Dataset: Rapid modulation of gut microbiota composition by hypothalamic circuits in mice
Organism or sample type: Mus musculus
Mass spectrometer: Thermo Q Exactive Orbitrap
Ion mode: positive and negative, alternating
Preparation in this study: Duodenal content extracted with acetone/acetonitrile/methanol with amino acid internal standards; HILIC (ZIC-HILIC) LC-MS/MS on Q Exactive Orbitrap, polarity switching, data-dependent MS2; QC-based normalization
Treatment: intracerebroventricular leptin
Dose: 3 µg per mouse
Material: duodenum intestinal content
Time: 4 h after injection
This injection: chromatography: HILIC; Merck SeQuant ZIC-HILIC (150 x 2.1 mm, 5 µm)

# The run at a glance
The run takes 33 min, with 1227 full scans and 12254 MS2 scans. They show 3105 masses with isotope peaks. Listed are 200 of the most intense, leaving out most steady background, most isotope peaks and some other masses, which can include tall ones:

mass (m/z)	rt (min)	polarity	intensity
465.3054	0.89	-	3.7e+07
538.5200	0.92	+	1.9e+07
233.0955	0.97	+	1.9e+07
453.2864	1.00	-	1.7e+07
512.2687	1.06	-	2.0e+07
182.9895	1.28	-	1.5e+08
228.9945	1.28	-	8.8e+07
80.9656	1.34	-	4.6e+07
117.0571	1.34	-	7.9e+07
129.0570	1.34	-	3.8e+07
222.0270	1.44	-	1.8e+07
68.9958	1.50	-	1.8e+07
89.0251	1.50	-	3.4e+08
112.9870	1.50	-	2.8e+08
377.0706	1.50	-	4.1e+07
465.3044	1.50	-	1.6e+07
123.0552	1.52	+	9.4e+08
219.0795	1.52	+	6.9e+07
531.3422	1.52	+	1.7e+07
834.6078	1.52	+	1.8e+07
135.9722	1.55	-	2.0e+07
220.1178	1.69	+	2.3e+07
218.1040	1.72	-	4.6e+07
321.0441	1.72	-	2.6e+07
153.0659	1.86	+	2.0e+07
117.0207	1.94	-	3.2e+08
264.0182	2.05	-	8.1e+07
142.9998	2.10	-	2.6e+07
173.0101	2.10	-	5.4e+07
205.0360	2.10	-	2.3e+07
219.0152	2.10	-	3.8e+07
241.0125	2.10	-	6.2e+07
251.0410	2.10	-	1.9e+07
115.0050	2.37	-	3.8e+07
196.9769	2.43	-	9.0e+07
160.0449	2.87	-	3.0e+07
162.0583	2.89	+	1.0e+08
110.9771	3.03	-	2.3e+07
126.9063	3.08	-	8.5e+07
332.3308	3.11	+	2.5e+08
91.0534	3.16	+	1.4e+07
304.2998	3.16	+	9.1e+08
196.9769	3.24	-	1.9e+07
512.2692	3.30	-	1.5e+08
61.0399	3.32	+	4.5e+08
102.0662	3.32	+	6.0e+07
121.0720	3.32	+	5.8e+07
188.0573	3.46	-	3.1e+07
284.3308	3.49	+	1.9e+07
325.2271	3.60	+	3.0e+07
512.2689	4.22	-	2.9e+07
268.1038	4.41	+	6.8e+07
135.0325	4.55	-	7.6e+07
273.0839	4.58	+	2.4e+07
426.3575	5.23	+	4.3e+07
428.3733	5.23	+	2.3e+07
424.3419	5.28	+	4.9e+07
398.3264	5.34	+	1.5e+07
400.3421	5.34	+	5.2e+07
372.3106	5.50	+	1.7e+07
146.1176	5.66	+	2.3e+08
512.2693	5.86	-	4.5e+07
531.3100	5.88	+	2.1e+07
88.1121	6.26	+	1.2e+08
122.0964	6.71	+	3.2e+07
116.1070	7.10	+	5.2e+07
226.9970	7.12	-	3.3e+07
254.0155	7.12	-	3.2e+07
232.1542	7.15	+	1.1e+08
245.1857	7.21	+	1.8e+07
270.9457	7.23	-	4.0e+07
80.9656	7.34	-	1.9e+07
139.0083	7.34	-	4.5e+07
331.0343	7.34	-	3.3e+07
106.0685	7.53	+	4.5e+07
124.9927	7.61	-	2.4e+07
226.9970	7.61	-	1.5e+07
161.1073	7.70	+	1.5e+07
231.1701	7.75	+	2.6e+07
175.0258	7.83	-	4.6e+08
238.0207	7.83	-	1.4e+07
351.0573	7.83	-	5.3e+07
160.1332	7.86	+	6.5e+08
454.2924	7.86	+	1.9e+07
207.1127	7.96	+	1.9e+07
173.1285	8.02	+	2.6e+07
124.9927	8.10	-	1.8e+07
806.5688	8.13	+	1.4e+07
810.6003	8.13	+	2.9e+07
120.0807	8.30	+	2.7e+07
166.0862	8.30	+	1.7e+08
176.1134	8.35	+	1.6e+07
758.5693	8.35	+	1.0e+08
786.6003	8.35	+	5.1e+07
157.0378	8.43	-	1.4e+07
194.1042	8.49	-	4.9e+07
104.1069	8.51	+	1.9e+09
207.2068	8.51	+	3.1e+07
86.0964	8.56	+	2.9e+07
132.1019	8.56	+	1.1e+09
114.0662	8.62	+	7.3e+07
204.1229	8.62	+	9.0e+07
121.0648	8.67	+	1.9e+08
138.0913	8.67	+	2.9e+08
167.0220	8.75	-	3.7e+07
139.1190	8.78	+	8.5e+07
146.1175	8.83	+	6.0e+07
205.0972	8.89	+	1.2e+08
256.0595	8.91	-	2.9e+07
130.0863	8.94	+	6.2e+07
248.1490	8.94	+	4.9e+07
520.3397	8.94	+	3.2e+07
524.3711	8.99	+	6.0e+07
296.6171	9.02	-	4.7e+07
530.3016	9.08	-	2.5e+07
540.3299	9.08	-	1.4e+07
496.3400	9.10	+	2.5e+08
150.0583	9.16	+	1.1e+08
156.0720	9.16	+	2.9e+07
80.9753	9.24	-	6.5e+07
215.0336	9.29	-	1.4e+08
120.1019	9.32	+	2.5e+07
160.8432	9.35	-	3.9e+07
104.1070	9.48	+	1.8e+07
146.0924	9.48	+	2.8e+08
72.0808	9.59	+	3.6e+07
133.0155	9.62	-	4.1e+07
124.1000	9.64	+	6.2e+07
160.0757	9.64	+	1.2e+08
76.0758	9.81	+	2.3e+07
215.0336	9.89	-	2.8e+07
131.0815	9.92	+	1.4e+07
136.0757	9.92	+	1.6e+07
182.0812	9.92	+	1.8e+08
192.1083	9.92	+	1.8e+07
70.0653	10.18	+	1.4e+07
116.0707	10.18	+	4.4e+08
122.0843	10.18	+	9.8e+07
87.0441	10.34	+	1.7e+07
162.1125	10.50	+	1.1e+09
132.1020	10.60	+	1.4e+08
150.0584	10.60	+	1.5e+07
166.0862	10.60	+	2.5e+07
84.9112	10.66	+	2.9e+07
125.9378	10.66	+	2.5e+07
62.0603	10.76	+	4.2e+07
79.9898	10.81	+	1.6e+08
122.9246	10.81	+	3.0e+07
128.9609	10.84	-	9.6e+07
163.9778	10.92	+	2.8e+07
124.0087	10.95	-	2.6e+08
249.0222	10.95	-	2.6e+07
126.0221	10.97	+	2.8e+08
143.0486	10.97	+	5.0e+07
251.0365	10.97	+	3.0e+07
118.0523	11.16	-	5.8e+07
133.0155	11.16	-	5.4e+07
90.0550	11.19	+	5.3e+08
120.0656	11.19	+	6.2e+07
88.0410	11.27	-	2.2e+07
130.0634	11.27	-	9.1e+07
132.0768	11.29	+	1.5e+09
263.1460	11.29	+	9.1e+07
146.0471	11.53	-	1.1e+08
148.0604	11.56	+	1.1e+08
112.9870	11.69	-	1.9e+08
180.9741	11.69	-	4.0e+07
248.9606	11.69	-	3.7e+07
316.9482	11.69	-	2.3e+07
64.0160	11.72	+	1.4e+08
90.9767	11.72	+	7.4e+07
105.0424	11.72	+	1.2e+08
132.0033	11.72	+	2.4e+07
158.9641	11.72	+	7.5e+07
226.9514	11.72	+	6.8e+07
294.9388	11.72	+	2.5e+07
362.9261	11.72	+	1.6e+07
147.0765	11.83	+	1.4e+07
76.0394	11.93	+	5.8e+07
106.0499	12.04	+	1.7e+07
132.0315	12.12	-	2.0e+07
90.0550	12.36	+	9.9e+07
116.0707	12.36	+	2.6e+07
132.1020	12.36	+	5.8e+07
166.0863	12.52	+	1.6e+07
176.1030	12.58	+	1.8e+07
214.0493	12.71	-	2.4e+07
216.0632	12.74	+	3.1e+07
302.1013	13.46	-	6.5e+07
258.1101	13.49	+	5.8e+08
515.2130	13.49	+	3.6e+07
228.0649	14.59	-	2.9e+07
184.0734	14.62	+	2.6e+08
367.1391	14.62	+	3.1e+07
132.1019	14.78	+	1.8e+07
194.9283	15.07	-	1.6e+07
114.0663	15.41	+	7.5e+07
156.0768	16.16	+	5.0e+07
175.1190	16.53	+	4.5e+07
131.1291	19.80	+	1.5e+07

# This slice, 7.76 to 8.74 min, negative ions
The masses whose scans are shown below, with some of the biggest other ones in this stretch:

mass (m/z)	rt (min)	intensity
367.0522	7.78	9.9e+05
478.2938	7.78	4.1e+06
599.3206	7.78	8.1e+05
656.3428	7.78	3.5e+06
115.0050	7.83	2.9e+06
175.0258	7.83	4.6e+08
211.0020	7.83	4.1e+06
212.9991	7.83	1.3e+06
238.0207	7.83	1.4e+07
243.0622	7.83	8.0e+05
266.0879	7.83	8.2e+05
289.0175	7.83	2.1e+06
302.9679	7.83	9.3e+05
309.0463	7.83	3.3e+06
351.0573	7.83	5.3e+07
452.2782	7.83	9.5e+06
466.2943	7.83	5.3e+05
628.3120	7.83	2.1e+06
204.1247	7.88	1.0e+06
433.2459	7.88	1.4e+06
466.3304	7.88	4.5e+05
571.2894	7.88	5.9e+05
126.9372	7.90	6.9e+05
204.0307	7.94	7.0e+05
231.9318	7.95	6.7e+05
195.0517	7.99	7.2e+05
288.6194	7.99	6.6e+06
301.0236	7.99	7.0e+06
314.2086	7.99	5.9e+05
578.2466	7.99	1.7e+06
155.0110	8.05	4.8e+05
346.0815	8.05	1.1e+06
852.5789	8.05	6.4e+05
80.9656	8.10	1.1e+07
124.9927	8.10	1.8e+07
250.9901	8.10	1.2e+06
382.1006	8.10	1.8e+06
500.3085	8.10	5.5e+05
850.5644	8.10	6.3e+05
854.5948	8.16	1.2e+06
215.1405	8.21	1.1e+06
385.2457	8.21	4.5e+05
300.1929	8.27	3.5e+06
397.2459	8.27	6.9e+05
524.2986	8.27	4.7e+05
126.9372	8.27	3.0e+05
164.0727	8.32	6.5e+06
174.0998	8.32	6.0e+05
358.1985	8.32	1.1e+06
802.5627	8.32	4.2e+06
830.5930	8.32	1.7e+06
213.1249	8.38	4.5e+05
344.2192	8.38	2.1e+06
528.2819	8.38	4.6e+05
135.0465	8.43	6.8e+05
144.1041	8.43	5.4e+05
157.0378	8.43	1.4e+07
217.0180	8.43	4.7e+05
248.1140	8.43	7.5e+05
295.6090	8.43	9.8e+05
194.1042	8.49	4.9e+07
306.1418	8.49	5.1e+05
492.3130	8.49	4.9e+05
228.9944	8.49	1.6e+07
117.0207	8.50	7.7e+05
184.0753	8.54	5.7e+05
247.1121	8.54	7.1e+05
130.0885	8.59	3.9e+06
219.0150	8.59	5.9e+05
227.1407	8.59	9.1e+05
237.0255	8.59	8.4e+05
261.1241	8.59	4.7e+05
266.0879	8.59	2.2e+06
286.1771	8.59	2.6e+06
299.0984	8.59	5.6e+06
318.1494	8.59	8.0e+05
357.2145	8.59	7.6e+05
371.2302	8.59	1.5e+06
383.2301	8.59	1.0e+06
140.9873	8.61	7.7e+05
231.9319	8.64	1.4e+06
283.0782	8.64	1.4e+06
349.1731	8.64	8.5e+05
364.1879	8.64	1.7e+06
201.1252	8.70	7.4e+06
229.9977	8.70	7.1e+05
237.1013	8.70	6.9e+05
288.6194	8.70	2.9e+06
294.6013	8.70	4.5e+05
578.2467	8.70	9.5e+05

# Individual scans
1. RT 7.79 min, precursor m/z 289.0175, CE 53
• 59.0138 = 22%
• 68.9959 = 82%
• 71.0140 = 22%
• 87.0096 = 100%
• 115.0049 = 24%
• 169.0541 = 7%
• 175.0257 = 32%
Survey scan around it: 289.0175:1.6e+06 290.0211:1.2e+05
Likely Ascorbic acid, O=C1OC(C(O)CO)C(O)=C1O or a close isomer (C6H8O6, [M+CF3COO]-). Another ion of the same compound would help confirm this. (p = 0.73)

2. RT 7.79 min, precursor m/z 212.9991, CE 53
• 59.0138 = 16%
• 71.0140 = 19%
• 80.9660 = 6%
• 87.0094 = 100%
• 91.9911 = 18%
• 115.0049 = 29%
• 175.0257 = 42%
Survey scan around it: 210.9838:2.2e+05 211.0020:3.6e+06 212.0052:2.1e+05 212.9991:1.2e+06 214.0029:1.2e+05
By mass alone: 71.0140 C3H3O2-, 59.0138 C2H3O2-.

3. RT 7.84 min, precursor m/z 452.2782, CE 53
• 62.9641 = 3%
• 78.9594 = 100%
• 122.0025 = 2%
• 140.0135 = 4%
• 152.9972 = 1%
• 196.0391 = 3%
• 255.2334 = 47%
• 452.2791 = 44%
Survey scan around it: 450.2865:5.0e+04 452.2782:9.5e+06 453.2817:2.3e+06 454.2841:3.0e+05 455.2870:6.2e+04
Assigned ions: 255.2334 C16H31O2-, 78.9594 O3P-. [M-H]- of LPE 16:0, C21H44NO7P (rule-based lipid annotation). The spectrum gives chain length, not branching or attachment site.

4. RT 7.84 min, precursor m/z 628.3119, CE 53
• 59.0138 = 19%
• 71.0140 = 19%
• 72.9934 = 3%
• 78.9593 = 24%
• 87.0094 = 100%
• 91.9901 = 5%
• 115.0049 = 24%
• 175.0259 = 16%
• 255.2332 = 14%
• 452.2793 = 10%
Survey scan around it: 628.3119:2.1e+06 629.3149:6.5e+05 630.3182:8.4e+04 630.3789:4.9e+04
By mass alone: 71.0140 C3H3O2-, 59.0138 C2H3O2-.

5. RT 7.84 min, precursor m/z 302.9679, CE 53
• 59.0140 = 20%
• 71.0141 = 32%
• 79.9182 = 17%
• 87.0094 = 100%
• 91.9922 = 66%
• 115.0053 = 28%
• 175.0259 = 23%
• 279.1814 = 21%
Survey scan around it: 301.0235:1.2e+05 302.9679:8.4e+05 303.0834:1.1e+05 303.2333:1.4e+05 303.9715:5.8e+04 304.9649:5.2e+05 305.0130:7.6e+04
By mass alone: 71.0141 C3H3O2-, 59.0140 C2H3O2-.

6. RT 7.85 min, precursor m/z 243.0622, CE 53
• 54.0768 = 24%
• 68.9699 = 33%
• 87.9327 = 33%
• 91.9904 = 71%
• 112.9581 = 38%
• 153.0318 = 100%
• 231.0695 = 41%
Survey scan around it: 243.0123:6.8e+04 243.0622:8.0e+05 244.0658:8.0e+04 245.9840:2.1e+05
Best ion formula, uncertain: C9H11N2O6-.

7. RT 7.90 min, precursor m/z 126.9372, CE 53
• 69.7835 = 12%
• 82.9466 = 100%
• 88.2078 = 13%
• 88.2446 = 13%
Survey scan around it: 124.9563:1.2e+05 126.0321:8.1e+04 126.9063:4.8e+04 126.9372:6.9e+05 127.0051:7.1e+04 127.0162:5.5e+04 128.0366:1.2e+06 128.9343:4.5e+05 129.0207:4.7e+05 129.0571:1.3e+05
Likely inorganic or metal-containing ion. This scan alone may not settle the call. (p = 0.78)

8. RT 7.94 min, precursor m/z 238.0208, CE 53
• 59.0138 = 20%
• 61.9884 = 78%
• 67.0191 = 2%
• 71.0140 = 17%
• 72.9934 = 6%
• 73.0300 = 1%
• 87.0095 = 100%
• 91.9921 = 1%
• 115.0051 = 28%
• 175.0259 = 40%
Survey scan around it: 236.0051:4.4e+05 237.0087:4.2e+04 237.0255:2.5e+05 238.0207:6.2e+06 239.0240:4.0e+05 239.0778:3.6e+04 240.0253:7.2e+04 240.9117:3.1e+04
Elutes with scan 1, and together they fit one molecule, C6H8O6, as [M+CF3COO]- there and [M+NO3]- here. So this ion is probably C6H8NO9-.

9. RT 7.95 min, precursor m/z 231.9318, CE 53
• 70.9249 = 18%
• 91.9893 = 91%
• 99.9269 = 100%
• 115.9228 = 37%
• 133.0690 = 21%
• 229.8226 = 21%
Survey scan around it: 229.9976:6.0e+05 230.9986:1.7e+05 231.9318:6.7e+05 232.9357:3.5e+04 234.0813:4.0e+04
Likely inorganic or metal-containing ion. This scan alone may not settle the call. (p = 0.78)

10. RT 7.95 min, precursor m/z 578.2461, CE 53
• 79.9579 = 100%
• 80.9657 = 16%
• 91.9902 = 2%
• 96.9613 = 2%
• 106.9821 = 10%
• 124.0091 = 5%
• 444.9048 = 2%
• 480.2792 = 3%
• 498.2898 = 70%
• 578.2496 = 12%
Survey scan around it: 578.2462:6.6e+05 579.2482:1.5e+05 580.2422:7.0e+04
Fragment formulas: 498.2898 C26H44NO6S-, 80.9657 HO3S-. Likely Taurochenodeoxycholic acid 3-sulfate, CC(CCC(=O)NCCS(=O)(=O)O)C1CCC2C3C(O)CC4CC(OS(=O)(=O)O)CCC4(C)C3CCC12C or a close isomer (C26H45NO9S2, [M-H]-). (p = 0.75).
Chance of each structure for C26H45NO9S2 [M-H]-: Taurochenodeoxycholic acid 3-sulfate, CC(CCC(=O)NCCS(=O)(=O)O)C1CCC2C3C(O)CC4CC(OS(=O)(=O)O)CCC4(C)C3CCC12C 0.19 | Taurochenodeoxycholic acid 7-sulfate, CC(CCC(=O)NCCS(=O)(=O)O)C1CCC2C3C(OS(=O)(=O)O)CC4CC(O)CCC4(C)C3CCC12C 0.18 | taurodeoxycholic acid 3-sulfate, CC(CCC(=O)NCCS(=O)(=O)O)C1CCC2C3CCC4CC(OS(=O)(=O)O)CCC4(C)C3CC(O)C12C 0.11 | none of these 0.52

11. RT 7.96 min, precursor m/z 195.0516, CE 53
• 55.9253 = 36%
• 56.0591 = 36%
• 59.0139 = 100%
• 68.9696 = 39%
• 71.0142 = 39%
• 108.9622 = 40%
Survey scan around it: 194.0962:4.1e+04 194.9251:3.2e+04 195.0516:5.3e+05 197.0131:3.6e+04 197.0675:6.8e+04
Best ion formula, uncertain: C6H11O7-. This scan alone may not settle the call. Much of the strong signal is not assigned to this ion.

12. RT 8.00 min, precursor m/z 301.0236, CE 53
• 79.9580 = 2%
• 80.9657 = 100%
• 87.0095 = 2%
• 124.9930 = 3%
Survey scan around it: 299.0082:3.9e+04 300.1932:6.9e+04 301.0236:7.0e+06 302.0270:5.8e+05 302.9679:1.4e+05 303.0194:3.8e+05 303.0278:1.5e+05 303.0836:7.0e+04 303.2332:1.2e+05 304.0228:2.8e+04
Ion C8H13O10S-, likely [M-H]- of C8H14O10S; structure open. (p = 0.74)

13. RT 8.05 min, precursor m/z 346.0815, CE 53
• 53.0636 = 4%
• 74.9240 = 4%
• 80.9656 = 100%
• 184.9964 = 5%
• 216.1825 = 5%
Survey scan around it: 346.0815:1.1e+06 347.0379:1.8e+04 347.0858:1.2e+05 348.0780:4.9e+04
Tentative formulas, best first: C10H20NO10S-, score 0.10.

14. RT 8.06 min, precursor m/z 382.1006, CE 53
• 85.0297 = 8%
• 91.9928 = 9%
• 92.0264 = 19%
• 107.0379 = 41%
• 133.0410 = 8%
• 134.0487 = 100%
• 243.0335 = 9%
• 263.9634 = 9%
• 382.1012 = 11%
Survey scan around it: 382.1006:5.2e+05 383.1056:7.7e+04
Peaks explained: 133.0410 C7H5N2O-, 92.0264 C4H2N3-, 85.0297 C4H5O2-. The ion is C14H16N5O8-. (p = 1.00).
Chance of each structure for C14H17N5O8 [M-H]-: S-N6-succinyladenosine, O=C(O)CC(Nc1ncnc2c1ncn2C1OC(CO)C(O)C1O)C(=O)O 0.37 | none of these 0.63

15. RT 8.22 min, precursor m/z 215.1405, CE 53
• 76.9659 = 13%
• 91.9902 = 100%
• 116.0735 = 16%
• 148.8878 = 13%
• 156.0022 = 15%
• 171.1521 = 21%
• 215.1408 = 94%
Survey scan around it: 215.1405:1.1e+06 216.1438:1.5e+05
Tentative formulas, best first: C10H19N2O3-, score 0.17. Precursor loses CO2 to 171.1521.

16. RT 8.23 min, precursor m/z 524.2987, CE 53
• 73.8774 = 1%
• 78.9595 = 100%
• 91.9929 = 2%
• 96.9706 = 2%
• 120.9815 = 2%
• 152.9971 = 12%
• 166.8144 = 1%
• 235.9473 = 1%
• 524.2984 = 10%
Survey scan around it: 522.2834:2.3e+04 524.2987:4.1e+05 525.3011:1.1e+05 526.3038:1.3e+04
Best ion formula, uncertain: C24H47NO9P-. (p = 0.64) Class: Glycerophospholipids.

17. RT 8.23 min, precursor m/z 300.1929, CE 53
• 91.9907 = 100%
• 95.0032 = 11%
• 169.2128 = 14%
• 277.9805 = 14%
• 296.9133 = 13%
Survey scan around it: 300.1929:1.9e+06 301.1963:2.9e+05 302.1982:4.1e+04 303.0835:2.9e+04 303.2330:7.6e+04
Ion C14H26N3O4-, likely [M-H]- of C14H27N3O4; structure open. This scan alone may not settle the call. (p = 0.85)

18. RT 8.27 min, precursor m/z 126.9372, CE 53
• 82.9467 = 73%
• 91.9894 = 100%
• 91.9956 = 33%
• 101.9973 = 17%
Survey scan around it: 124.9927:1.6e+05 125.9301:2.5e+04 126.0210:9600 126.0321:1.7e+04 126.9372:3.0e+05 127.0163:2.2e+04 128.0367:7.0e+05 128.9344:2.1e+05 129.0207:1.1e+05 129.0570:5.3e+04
Likely inorganic or metal-containing ion. This scan alone may not settle the call. (p = 0.78)

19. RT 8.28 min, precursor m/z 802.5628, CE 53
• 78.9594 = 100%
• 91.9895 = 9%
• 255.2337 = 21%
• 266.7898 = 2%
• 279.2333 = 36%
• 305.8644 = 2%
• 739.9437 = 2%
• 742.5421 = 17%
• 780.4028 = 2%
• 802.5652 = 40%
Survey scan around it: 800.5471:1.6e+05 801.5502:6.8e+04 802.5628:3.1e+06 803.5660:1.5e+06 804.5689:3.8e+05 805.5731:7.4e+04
Peaks explained: 279.2333 C18H31O2-, 78.9594 O3P-. [M+HCOO]- of PC 16:0_18:2, C42H80NO8P (rule-based lipid annotation). Double-bond positions are not determined.

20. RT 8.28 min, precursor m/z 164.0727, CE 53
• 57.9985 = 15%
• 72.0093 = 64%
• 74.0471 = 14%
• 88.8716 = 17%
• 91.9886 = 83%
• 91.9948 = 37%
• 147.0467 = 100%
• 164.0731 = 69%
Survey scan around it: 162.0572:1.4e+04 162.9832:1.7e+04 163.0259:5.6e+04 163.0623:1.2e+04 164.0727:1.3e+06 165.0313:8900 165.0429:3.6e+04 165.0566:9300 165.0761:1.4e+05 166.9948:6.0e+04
Precursor loses NH3 to 147.0467. By mass alone: 72.0093 C2H2NO2-.

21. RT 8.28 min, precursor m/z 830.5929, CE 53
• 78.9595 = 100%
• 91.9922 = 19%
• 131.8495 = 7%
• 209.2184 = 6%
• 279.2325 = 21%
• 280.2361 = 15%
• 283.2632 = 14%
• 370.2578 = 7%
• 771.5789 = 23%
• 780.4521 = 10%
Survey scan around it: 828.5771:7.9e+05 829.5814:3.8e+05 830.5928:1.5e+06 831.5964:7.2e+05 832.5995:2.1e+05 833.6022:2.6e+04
Peaks explained: 279.2325 C18H31O2-, 78.9595 O3P-. A weak lead: PC 36:2, C44H84NO8P, [M+HCOO]-. (p = 0.65)

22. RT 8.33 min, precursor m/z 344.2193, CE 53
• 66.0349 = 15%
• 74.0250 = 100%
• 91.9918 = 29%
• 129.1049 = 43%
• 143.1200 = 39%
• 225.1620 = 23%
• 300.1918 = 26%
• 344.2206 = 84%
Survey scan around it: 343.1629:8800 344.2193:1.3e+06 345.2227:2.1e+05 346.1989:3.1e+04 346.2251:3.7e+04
By mass alone: 74.0250 C2H4NO2-, 66.0349 C4H4N-. Possible markers: 74.0250 (glycinate).

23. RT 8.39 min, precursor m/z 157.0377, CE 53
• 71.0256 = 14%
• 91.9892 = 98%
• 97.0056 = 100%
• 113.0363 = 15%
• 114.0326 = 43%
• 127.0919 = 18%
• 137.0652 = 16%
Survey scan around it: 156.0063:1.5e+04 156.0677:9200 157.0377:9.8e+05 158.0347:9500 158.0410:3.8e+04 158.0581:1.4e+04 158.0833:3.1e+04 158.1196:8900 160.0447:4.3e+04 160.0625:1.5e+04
Best ion formula, uncertain: C4H5N4O3-. Much of the strong signal is not assigned to this ion.

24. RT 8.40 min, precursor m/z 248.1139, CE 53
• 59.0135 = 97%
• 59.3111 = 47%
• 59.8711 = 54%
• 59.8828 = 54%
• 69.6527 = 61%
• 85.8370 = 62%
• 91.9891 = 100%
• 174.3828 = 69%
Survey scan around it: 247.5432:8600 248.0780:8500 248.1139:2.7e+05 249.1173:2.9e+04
Best ion formula, uncertain: C10H18NO6-. This scan alone may not settle the call. Much of the strong signal is not assigned to this ion.

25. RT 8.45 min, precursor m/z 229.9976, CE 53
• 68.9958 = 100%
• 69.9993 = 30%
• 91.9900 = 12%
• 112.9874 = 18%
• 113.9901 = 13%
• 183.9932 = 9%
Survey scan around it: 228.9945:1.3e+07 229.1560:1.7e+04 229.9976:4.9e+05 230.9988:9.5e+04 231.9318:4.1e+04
Best ion formula, uncertain: C4H3F6O4-. What was isolated is the M+1 isotope of that ion. (p = 0.89)

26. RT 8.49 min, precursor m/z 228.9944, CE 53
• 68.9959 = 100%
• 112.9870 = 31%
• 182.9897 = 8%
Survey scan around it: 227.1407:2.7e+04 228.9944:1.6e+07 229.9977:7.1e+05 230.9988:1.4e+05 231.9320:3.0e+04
Fragments: 182.9897 C3HF6O2-, 68.9959 CF3-. Best ion formula, uncertain: C4H3F6O4-. (p = 0.84)

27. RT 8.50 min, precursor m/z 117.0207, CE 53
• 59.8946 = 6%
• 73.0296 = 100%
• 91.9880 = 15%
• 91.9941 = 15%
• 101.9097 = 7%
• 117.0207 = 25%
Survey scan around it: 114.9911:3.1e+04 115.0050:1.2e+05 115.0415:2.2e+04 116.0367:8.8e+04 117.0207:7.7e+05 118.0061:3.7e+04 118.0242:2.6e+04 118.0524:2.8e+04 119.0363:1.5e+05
The ion is C5HN4-. Another ion of the same compound would help confirm this.

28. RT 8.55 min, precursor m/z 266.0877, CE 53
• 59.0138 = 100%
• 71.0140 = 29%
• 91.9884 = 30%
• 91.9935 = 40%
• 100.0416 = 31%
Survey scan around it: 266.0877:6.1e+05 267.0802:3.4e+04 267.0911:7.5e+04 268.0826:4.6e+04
Peaks explained: 71.0140 C3H3O2-, 59.0138 C2H3O2-. The ion is C9H16NO8-. (p = 0.94)

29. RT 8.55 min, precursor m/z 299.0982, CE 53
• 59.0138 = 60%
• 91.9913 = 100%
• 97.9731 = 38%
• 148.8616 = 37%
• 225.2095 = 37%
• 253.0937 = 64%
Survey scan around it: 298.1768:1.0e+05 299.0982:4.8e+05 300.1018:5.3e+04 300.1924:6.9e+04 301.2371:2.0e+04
Fragments: 253.0937 C9H17O8-, 59.0138 C2H3O2-. Best ion formula, uncertain: C10H19O10-. (p = 0.86)

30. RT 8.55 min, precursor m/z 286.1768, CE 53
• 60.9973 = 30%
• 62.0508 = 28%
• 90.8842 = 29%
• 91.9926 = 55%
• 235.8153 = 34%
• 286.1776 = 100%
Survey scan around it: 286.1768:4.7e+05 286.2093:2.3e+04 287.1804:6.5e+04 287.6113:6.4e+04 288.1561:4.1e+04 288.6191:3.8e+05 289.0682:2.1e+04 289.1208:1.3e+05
The ion is C13H24N3O4-. This scan alone may not settle the call. Much of the strong signal is not assigned to this ion.

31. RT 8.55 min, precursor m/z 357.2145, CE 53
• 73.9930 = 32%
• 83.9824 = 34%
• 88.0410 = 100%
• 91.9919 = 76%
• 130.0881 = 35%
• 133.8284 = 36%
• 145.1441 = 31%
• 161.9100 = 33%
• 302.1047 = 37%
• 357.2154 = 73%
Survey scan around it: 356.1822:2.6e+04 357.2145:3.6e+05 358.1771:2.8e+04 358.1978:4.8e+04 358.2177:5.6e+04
Best ion formula, uncertain: C16H29N4O5-. This scan alone may not settle the call. Much of the strong signal is not assigned to this ion.

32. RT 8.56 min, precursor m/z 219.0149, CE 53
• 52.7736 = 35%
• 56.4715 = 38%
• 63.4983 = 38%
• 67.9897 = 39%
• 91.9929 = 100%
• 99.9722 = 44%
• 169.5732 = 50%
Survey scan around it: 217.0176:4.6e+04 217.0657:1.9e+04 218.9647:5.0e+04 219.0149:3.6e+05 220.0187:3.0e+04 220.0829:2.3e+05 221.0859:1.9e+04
Best ion formula, uncertain: C7H7O8-. Another ion of the same compound would help confirm this. Much of the strong signal is not assigned to this ion.

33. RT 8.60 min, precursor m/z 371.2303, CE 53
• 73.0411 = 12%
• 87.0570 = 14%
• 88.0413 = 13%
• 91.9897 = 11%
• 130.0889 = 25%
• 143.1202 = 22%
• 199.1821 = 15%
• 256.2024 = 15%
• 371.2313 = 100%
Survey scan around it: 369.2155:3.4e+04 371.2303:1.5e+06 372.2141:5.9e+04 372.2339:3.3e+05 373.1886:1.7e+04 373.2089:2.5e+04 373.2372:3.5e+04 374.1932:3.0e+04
Assigned ions: 256.2024 C13H26N3O2-, 199.1821 C11H23N2O-, 88.0413 C3H6NO2-, 87.0570 C3H7N2O-, 73.0411 C2H5N2O-. Ion C17H31N4O5-, likely [M-H]- of C17H32N4O5; structure open. (p = 0.79)

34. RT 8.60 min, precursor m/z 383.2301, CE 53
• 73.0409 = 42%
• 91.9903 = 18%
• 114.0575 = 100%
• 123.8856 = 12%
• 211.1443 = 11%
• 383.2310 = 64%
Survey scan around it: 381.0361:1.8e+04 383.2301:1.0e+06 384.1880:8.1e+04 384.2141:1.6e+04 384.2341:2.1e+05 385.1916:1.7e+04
Best ion formula, uncertain: C18H31N4O5-. Another ion of the same compound would help confirm this.

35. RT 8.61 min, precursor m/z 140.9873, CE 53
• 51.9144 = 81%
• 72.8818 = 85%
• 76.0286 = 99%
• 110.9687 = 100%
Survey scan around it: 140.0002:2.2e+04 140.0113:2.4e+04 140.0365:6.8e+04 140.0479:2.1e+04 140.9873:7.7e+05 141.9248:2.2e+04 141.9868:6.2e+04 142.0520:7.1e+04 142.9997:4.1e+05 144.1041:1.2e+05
Likely inorganic or metal-containing ion. (p = 0.65)

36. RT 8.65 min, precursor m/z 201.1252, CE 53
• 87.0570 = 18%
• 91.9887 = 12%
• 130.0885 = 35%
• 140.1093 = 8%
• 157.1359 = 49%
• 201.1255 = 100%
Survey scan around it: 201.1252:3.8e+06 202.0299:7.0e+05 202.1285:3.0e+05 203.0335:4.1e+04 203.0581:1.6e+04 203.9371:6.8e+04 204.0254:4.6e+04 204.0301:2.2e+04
Best ion formula, uncertain: C9H17N2O3-. This scan alone may not settle the call.

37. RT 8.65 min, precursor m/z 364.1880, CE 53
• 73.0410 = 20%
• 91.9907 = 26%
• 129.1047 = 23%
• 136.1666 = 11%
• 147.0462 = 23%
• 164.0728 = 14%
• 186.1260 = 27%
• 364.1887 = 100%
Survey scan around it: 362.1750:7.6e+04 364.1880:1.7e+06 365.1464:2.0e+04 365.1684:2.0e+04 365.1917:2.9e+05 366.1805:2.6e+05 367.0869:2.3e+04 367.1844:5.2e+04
Assigned product ions: 164.0728 C9H10NO2-, 147.0462 C9H7O2-, 73.0410 C2H5N2O-. Ion C18H26N3O5-, likely [M-H]- of C18H27N3O5; structure open. (p = 0.97).
Chance of each structure for C18H27N3O5 [M-H]-: Ser-Leu-Phe, CC(C)CC(NC(=O)C(N)CO)C(=O)NC(Cc1ccccc1)C(=O)O 0.17 | Ser-Ile-Phe, CCC(C)C(NC(=O)C(N)CO)C(=O)NC(Cc1ccccc1)C(=O)O 0.08 | none of these 0.75

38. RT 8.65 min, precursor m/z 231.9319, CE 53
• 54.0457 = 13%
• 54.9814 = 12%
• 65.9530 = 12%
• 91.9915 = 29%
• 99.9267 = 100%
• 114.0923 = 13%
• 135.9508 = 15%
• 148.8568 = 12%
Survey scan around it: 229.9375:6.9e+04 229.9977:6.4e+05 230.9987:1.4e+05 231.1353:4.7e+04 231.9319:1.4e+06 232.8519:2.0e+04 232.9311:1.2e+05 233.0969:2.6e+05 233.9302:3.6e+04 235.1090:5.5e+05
Likely inorganic or metal-containing ion. (p = 0.65)

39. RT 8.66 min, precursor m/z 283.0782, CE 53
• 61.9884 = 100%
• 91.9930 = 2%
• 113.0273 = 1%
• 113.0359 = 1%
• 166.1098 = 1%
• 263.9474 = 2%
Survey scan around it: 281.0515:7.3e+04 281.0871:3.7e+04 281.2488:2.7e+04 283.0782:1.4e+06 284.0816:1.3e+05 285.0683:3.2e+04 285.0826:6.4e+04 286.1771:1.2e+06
Best ion formula, uncertain: C8H15N2O9-. This scan alone may not settle the call. (p = 0.77)

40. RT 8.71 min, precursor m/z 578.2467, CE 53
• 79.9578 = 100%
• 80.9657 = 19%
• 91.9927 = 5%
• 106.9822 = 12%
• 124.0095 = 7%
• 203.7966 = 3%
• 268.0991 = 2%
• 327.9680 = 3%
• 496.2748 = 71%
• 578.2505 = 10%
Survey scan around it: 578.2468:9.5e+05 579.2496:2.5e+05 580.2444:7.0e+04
Peaks explained: 496.2748 C26H42NO6S-, 80.9657 HO3S-. Ion C26H44NO9S2-, likely [M-H]- of C26H45NO9S2; structure open. (p = 0.79).
Chance of each structure for C26H45NO9S2 [M-H]-: CC(CCC(=O)NCCS(=O)(=O)O)C1CCC2C3C(O)CC4CC(S(=O)(=O)O)CCC4(C)C3CC(O)C12C 0.19 | Taurochenodeoxycholic acid 3-sulfate, CC(CCC(=O)NCCS(=O)(=O)O)C1CCC2C3C(O)CC4CC(OS(=O)(=O)O)CCC4(C)C3CCC12C 0.05 | Taurochenodeoxycholic acid 7-sulfate, CC(CCC(=O)NCCS(=O)(=O)O)C1CCC2C3C(OS(=O)(=O)O)CC4CC(O)CCC4(C)C3CCC12C 0.04 | none of these 0.72

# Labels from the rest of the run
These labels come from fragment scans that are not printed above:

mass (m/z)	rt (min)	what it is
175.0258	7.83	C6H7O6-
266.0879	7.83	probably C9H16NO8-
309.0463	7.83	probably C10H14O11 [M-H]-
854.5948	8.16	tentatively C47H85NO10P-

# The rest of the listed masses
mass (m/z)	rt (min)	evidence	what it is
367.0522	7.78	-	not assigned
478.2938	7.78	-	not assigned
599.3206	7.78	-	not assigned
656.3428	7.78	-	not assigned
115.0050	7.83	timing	probably an in-source fragment of the molecule that gives 289.0175 (likely Ascorbic acid or an isomer)
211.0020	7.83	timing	probably [M+Cl]- of the molecule that gives 289.0175 (likely Ascorbic acid or an isomer)
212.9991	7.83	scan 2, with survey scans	probably an isotope peak of 211.0020
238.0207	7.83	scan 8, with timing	probably [M+NO3]- of the molecule that gives 289.0175 (likely Ascorbic acid or an isomer)
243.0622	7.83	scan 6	tentatively C9H11N2O6-
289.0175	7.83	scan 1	likely Ascorbic acid or an isomer, C6H8O6 [M+CF3COO]-
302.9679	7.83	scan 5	not assigned
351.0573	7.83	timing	probably [2M-H]- of the molecule that gives 289.0175 (likely Ascorbic acid or an isomer)
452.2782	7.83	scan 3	LPE 16:0, C21H44NO7P [M-H]-
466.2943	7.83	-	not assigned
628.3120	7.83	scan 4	not assigned
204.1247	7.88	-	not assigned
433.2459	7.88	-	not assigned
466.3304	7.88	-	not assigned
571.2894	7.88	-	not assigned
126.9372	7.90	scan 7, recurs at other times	probably an inorganic or metal-containing ion (perhaps background, or a peak's tail)
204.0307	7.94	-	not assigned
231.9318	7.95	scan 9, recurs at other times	probably an inorganic or metal-containing ion (perhaps background, or a peak's tail)
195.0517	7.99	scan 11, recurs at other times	tentatively C6H11O7- (the spectrum may be mixed) (perhaps background, or a peak's tail)
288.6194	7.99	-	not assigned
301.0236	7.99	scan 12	probably C8H14O10S [M-H]-
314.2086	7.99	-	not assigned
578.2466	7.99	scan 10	likely Taurochenodeoxycholic acid 3-sulfate or an isomer, C26H45NO9S2 [M-H]-
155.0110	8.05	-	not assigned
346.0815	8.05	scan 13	not assigned
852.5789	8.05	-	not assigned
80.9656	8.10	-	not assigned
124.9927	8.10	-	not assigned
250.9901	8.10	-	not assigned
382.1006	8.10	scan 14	C14H16N5O8-
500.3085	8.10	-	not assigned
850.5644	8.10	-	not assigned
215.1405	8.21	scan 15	not assigned
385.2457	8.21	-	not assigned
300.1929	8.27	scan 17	probably C14H27N3O4 [M-H]-
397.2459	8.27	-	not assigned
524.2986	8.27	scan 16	tentatively C24H47NO9P-
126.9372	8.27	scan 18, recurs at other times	probably an inorganic or metal-containing ion (perhaps background, or a peak's tail)
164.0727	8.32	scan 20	not assigned
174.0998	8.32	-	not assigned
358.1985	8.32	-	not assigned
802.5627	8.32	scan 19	PC 16:0_18:2, C42H80NO8P [M+HCOO]-
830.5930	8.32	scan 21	tentatively PC 36:2, C44H84NO8P [M+HCOO]-
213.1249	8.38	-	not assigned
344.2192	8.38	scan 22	not assigned
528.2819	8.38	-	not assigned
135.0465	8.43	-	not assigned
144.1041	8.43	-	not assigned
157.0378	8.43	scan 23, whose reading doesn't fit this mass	not assigned
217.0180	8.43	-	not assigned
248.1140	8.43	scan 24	tentatively C10H18NO6- (the spectrum may be mixed)
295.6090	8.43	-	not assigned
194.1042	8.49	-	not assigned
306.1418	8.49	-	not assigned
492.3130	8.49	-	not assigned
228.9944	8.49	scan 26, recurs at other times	tentatively C4H3F6O4- (perhaps background, or a peak's tail)
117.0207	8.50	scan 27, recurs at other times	probably C5HN4- (perhaps background, or a peak's tail)
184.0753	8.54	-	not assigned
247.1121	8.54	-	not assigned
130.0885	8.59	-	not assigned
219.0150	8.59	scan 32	tentatively C7H7O8- (the spectrum may be mixed)
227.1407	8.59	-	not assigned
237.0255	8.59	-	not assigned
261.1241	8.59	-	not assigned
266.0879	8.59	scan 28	C9H16NO8-
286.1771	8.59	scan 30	probably C13H24N3O4- (the spectrum may be mixed)
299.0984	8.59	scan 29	tentatively C10H19O10-
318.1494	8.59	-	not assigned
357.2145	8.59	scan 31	tentatively C16H29N4O5- (the spectrum may be mixed)
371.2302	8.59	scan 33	probably C17H32N4O5 [M-H]-
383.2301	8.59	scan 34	tentatively C18H31N4O5-
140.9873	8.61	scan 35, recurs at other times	probably an inorganic or metal-containing ion (perhaps background, or a peak's tail)
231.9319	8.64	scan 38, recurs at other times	probably an inorganic or metal-containing ion (perhaps background, or a peak's tail)
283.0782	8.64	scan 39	tentatively C8H15N2O9-
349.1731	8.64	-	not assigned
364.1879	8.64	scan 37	probably C18H27N3O5 [M-H]-
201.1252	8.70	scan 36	tentatively C9H17N2O3-
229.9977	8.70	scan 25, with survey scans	probably an isotope peak of 226.9969
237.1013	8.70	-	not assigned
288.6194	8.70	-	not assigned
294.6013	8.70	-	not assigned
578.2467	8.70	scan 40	probably C26H45NO9S2 [M-H]-

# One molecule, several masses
- At 7.83 min, 5 masses probably come from one molecule, likely Ascorbic acid or an isomer (C6H8O6): 289.0175 [M+CF3COO]-, 211.0020 [M+Cl]-, 238.0207 [M+NO3]-, 351.0573 [2M-H]- and 115.0050 fragment.